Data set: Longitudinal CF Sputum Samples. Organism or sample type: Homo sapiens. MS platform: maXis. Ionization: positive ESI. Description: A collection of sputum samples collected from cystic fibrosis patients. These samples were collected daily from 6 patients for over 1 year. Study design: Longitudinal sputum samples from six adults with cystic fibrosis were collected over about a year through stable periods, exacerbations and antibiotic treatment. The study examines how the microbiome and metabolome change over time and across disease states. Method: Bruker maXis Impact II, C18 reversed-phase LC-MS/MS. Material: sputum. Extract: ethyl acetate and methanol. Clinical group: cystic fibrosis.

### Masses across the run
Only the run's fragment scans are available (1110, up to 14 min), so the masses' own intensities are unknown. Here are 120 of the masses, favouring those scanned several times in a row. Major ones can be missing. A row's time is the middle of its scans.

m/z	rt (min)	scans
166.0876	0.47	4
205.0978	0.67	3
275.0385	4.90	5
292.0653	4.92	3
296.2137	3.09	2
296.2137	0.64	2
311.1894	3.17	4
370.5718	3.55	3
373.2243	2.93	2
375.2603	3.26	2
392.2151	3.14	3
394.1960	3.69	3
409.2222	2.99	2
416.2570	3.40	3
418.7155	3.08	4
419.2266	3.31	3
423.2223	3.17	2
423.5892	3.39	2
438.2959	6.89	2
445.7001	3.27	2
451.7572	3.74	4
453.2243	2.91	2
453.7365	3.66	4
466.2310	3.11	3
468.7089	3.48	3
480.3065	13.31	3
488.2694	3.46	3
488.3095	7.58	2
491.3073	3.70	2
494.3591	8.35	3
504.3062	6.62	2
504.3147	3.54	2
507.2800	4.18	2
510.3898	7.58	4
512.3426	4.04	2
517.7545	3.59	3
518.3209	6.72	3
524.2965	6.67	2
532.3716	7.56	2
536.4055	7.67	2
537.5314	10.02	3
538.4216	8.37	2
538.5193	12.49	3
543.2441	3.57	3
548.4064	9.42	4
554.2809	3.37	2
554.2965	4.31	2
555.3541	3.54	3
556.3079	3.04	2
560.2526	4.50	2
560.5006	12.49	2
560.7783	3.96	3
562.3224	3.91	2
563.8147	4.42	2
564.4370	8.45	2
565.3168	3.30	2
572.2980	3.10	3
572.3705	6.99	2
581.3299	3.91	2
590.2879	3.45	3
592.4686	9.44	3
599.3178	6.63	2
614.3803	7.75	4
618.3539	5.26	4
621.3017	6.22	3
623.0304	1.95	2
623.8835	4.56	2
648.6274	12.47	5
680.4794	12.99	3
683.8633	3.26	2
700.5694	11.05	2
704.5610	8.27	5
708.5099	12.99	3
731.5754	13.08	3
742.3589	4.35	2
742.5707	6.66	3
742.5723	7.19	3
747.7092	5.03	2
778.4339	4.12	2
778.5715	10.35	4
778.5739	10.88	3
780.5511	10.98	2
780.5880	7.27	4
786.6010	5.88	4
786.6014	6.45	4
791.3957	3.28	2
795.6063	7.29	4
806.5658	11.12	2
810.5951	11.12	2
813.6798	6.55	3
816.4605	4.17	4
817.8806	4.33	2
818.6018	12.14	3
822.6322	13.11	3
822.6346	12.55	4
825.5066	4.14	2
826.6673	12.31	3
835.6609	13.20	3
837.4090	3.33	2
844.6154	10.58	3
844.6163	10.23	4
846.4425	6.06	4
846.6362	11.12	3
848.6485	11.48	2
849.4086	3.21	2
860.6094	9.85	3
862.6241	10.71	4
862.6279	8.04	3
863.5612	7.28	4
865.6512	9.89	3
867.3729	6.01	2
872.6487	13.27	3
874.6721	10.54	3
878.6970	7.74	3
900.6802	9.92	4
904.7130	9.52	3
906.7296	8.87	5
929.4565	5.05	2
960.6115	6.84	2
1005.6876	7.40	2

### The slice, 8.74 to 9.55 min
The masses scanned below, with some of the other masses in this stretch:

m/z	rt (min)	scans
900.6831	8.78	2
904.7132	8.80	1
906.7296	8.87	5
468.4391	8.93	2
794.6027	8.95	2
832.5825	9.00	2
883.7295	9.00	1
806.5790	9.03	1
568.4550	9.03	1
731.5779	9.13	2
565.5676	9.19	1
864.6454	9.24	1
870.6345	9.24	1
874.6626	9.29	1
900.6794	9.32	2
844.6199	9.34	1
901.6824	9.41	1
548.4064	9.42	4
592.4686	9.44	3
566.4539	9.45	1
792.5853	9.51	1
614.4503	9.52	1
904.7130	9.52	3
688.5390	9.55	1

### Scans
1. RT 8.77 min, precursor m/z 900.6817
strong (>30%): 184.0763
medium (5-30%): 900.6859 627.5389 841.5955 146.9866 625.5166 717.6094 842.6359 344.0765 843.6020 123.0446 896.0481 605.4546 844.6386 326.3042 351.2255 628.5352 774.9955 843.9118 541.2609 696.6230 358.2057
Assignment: Likely the lipid PC O-46:8 (C54H94NO7P, [M+H]+). (p = 0.75).
Fragment ions:
- 900.6859 C54H95NO7P+ (precursor)
- 842.6359 C51H89NO6P+ loss of C3H6O
- 326.3042 C20H40NO2+
- 184.0763 C12H10NO+
- 123.0446 C7H7O2+

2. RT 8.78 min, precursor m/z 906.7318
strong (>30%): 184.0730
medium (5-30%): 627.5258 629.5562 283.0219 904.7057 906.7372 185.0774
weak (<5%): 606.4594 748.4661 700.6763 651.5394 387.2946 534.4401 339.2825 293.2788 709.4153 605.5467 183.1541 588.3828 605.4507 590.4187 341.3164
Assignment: Ion C54H101NO7P+, likely [M+H]+ of C54H100NO7P; structure open. A better scan would help confirm this. (p = 0.87).
Fragment ions:
- 906.7372 C54H101NO7P+ (precursor)
- 184.0730 C5H15NO4P+

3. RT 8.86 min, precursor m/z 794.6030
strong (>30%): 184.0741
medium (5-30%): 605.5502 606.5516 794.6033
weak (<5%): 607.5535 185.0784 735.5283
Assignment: Tentatively the lipid PC O-38:5 (C46H84NO7P, [M+H]+). A better scan would help confirm this. (p = 0.62).
Fragment ions:
- 605.5502 C39H73O4+

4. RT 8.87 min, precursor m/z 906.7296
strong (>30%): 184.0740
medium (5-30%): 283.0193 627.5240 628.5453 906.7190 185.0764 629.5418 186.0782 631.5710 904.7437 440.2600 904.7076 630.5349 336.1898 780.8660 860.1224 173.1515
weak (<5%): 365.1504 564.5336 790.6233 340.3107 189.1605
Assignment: Likely the lipid PC O-46:5 (C54H100NO7P, [M+H]+). (p = 0.75).
Fragment ions:
- 906.7190 C54H101NO7P+ (precursor)
- 790.6233 C51H85NO3P+
- 564.5336 C36H70NO3+

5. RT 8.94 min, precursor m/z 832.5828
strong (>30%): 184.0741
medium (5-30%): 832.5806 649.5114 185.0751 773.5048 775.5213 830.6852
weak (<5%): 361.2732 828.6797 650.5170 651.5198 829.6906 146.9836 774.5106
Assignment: Likely the lipid PC 40:7 (C48H82NO8P, [M+H]+). (p = 0.72).
Fragment ions:
- 832.5806 C48H83NO8P+ (precursor)
- 775.5213 C45H76O8P+ loss of C3H7N
- 773.5048 C45H74O8P+ loss of C3H9N
- 361.2732 C23H37O3+

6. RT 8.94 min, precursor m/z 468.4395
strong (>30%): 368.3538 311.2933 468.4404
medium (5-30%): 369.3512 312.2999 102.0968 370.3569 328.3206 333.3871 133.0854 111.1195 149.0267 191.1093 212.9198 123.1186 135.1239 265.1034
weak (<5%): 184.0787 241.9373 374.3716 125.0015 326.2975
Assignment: Tentatively CCCCCCCCCCCCCCCCCC(=O)OCCN1C(C)(C)CC(O)CC1(C)C or a related isomer (C29H57NO3, [M+H]+). (p = 0.60). Class: Fatty Acyls.
Fragment ions:
- 468.4404 C29H58NO3+ (precursor)
- 369.3512 C27H45+
- 368.3538 C23H46NO2+
- 328.3206 C20H42NO2+
- 311.2933 C20H39O2+

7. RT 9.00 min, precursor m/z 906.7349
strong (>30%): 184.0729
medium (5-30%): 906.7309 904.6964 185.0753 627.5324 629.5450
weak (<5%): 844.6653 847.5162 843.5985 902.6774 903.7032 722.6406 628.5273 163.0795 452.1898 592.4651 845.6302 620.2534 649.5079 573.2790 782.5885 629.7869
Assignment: Ion C54H101NO7P+, likely [M+H]+ of C54H100NO7P; structure open. (p = 0.87). Class: Glycerophospholipids. A better scan would help confirm this.
Fragment ions:
- 906.7309 C54H101NO7P+ (precursor)
- 627.5324 C41H71O4+
- 184.0729 C5H15NO4P+

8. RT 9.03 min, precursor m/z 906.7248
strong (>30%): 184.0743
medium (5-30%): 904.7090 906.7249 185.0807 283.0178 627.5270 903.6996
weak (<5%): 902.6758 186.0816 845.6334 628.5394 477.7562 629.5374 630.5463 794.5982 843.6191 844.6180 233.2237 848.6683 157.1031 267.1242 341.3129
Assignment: Ion C54H101NO7P+, likely [M+H]+ of C54H100NO7P; structure open. (p = 0.87).
Fragment ions:
- 906.7249 C54H101NO7P+ (precursor)
- 628.5394 C37H75NO4P+
- 185.0807 C9H13O4+

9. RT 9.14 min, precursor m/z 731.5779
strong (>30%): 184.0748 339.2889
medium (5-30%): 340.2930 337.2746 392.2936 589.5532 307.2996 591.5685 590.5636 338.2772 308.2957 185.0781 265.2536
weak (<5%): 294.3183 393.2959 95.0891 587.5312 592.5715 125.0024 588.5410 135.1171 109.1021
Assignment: Ion formula probably C41H81NO7P+. What was isolated is the M+1 isotope of that ion. (p = 0.89)

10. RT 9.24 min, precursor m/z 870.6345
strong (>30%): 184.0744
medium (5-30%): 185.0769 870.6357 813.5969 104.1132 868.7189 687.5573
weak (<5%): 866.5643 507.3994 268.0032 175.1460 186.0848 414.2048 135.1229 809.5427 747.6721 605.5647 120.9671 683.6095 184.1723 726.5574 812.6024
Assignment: Tentatively the lipid PC 44:7 (C52H90NO8P, [M+H-H2O]+). (p = 0.65).
Fragment ions:
- 870.6357 C52H89NO7P+ (precursor)
- 120.9671 C2H2O4P+

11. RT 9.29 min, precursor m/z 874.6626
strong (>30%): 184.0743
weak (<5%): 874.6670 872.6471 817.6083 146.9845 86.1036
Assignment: Likely the lipid PC O-44:7 (C52H92NO7P, [M+H]+). A better scan would help confirm this. (p = 0.74).
Fragment ions:
- 874.6670 C52H93NO7P+ (precursor)
- 817.6083 C49H86O7P+ loss of C3H7N

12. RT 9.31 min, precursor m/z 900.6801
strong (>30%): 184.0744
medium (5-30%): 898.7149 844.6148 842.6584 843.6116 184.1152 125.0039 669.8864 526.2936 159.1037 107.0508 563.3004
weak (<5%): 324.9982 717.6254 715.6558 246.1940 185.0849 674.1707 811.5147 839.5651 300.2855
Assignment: Likely the lipid PC O-46:8 (C54H94NO7P, [M+H]+). (p = 0.77).
Fragment ions:
- 844.6148 C50H87NO7P+ loss of C4H8
- 715.6558 C47H87O4+
- 526.2936 C27H45NO7P+

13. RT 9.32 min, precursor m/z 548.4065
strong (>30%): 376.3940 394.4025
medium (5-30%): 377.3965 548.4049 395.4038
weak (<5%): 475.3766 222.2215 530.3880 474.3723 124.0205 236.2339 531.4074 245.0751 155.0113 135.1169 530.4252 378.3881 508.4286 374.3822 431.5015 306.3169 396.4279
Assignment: Likely the lipid LPE O-24:2 (C29H58NO6P, [M+H]+). (p = 0.80).
Fragment ions:
- 548.4049 C29H59NO6P+ (precursor)
- 394.4025 C26H52NO+
- 376.3940 C26H50N+
- 222.2215 C15H28N+

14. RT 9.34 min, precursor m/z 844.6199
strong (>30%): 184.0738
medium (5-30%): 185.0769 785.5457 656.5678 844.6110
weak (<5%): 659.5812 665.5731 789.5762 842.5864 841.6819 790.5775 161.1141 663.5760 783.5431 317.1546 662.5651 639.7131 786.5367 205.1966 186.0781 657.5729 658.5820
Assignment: Ion formula probably C50H87NO7P+. A better scan would help confirm this. (p = 0.63).
Fragment ions:
- 844.6110 C50H87NO7P+ (precursor)
- 789.5762 C47H82O7P+ loss of C3H5N
- 785.5457 C47H78O7P+ loss of C3H9N
- 656.5678 C39H79NO4P+

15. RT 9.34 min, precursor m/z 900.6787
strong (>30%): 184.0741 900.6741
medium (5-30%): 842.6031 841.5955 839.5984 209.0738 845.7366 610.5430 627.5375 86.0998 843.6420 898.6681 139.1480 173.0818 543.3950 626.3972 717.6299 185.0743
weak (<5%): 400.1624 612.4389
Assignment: Tentatively the lipid PC O-46:8 (C54H94NO7P, [M+H]+). (p = 0.51).
Fragment ions:
- 842.6031 C50H85NO7P+ loss of C4H10
- 612.4389 C34H63NO6P+
- 543.3950 C34H56O3P+
- 139.1480 C10H19+

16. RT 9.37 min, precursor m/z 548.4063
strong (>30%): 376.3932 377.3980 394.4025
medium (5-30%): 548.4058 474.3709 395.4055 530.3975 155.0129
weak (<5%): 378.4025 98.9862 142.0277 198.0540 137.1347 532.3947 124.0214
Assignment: Likely the lipid LPE O-24:2 (C29H58NO6P, [M+H]+). (p = 0.81).
Fragment ions:
- 548.4058 C29H59NO6P+ (precursor)
- 530.3975 C29H57NO5P+ loss of H2O
- 474.3709 C26H53NO4P+ loss of C3H6O2
- 394.4025 C26H52NO+
- 376.3932 C26H50N+

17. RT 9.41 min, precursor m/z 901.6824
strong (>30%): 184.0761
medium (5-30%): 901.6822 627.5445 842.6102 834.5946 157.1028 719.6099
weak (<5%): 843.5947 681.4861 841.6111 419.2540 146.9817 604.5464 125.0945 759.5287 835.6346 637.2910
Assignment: Tentatively the lipid PC O-46:8 (C54H94NO7P, [M+H]+). What was isolated is the M+1 isotope of that ion. (p = 0.67)

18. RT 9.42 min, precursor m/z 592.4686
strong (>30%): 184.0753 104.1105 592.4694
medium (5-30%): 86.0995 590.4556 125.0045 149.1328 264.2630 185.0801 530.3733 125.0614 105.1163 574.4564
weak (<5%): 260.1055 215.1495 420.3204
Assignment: The ion is C32H67NO6P+.

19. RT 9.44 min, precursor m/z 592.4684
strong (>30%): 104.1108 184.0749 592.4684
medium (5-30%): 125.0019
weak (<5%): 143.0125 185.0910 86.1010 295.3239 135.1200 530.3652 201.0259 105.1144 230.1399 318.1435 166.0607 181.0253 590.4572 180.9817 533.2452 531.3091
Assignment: The ion is C32H67NO6P+. A better scan would help confirm this.

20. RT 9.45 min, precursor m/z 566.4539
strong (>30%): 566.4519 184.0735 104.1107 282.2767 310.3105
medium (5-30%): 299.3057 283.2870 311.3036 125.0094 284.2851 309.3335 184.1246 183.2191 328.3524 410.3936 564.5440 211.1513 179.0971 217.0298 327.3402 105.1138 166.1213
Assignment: Likely the lipid LPC O-22:0 (C30H64NO6P, [M+H]+). (p = 0.71).
Fragment ions:
- 566.4519 C30H65NO6P+ (precursor)
- 310.3105 C20H40NO+
- 282.2767 C18H36NO+
- 184.0735 C5H15NO4P+
- 166.1213 C10H16NO+

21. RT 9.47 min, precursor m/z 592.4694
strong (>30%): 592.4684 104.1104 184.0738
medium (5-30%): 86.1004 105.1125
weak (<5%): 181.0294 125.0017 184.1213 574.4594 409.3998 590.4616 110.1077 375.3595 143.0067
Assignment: The ion is C32H67NO6P+. A better scan would help confirm this.

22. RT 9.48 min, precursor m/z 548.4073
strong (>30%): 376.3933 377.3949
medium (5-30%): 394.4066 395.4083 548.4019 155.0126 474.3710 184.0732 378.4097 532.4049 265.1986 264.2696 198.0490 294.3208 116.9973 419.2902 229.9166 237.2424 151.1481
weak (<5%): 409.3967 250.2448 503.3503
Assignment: Likely the lipid LPE O-24:2 (C29H58NO6P, [M+H]+). A better scan would help confirm this. (p = 0.76).
Fragment ions:
- 548.4019 C29H59NO6P+ (precursor)
- 503.3503 C27H52O6P+ loss of C2H7N
- 474.3710 C26H53NO4P+ loss of C3H6O2
- 419.2902 C22H44O5P+
- 378.4097 C26H52N+
- 376.3933 C26H50N+
- 264.2696 C18H34N+
- 184.0732 C5H15NO4P+
- 151.1481 C11H19+

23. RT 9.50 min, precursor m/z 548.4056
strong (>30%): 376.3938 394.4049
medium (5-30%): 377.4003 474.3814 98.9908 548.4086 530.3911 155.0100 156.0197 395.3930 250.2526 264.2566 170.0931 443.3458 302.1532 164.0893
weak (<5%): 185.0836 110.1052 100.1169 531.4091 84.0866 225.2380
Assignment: Likely the lipid LPE O-24:2 (C29H58NO6P, [M+H]+). (p = 0.77).
Fragment ions:
- 548.4086 C29H59NO6P+ (precursor)
- 394.4049 C26H52NO+
- 376.3938 C26H50N+
- 250.2526 C17H32N+
- 170.0931 C5H17NO3P+
- 155.0100 C3H8O5P+

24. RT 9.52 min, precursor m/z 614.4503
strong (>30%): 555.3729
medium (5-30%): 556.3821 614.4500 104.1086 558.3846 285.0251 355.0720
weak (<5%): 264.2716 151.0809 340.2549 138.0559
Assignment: Tentatively the lipid LPC O-24:1 (C32H66NO6P, [M+Na]+). A better scan would help confirm this. (p = 0.67).
Fragment ions:
- 614.4500 C32H66NNaO6P+ (precursor)
- 558.3846 C28H58NNaO6P+ loss of C4H8
- 555.3729 C29H57NaO6P+ loss of C3H9N

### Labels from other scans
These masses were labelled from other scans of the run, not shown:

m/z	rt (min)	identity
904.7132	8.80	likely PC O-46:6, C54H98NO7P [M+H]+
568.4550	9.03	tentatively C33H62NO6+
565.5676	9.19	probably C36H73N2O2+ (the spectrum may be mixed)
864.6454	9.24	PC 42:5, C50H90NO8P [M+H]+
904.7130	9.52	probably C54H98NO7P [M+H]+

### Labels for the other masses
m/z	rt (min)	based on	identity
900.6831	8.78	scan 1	likely PC O-46:8, C54H94NO7P [M+H]+
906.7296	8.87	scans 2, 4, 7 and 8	likely PC O-46:5, C54H100NO7P [M+H]+
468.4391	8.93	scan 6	tentatively CCCCCCCCCCCCCCCCCC(=O)OCCN1C(C)(C)CC(O)CC1(C)C or an isomer, C29H57NO3 [M+H]+, usually a lab contaminant
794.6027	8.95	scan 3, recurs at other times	tentatively PC O-38:5, C46H84NO7P [M+H]+ (perhaps background, or a peak's tail)
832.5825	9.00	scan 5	likely PC 40:7, C48H82NO8P [M+H]+
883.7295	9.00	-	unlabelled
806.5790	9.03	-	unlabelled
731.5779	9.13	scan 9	perhaps an isotope peak of C41H81NO7P+
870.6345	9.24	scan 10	tentatively PC 44:7, C52H90NO8P [M+H-H2O]+
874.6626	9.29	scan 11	likely PC O-44:7, C52H92NO7P [M+H]+
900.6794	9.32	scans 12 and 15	likely PC O-46:8, C54H94NO7P [M+H]+
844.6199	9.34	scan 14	tentatively C50H87NO7P+
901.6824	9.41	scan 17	perhaps an isotope peak of C54H95NO7P+
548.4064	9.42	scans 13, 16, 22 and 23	likely LPE O-24:2, C29H58NO6P [M+H]+
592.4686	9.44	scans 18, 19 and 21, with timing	probably [M+H]+ of the molecule that gives 614.4503 (tentatively LPC O-24:1)
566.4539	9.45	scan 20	likely LPC O-22:0, C30H64NO6P [M+H]+
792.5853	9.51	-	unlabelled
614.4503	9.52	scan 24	tentatively LPC O-24:1, C32H66NO6P [M+Na]+
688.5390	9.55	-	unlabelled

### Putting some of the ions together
- At 9.52 min, 2 masses probably come from one molecule, tentatively LPC O-24:1 (C32H66NO6P): 614.4503 [M+Na]+ and 592.4686 [M+H]+.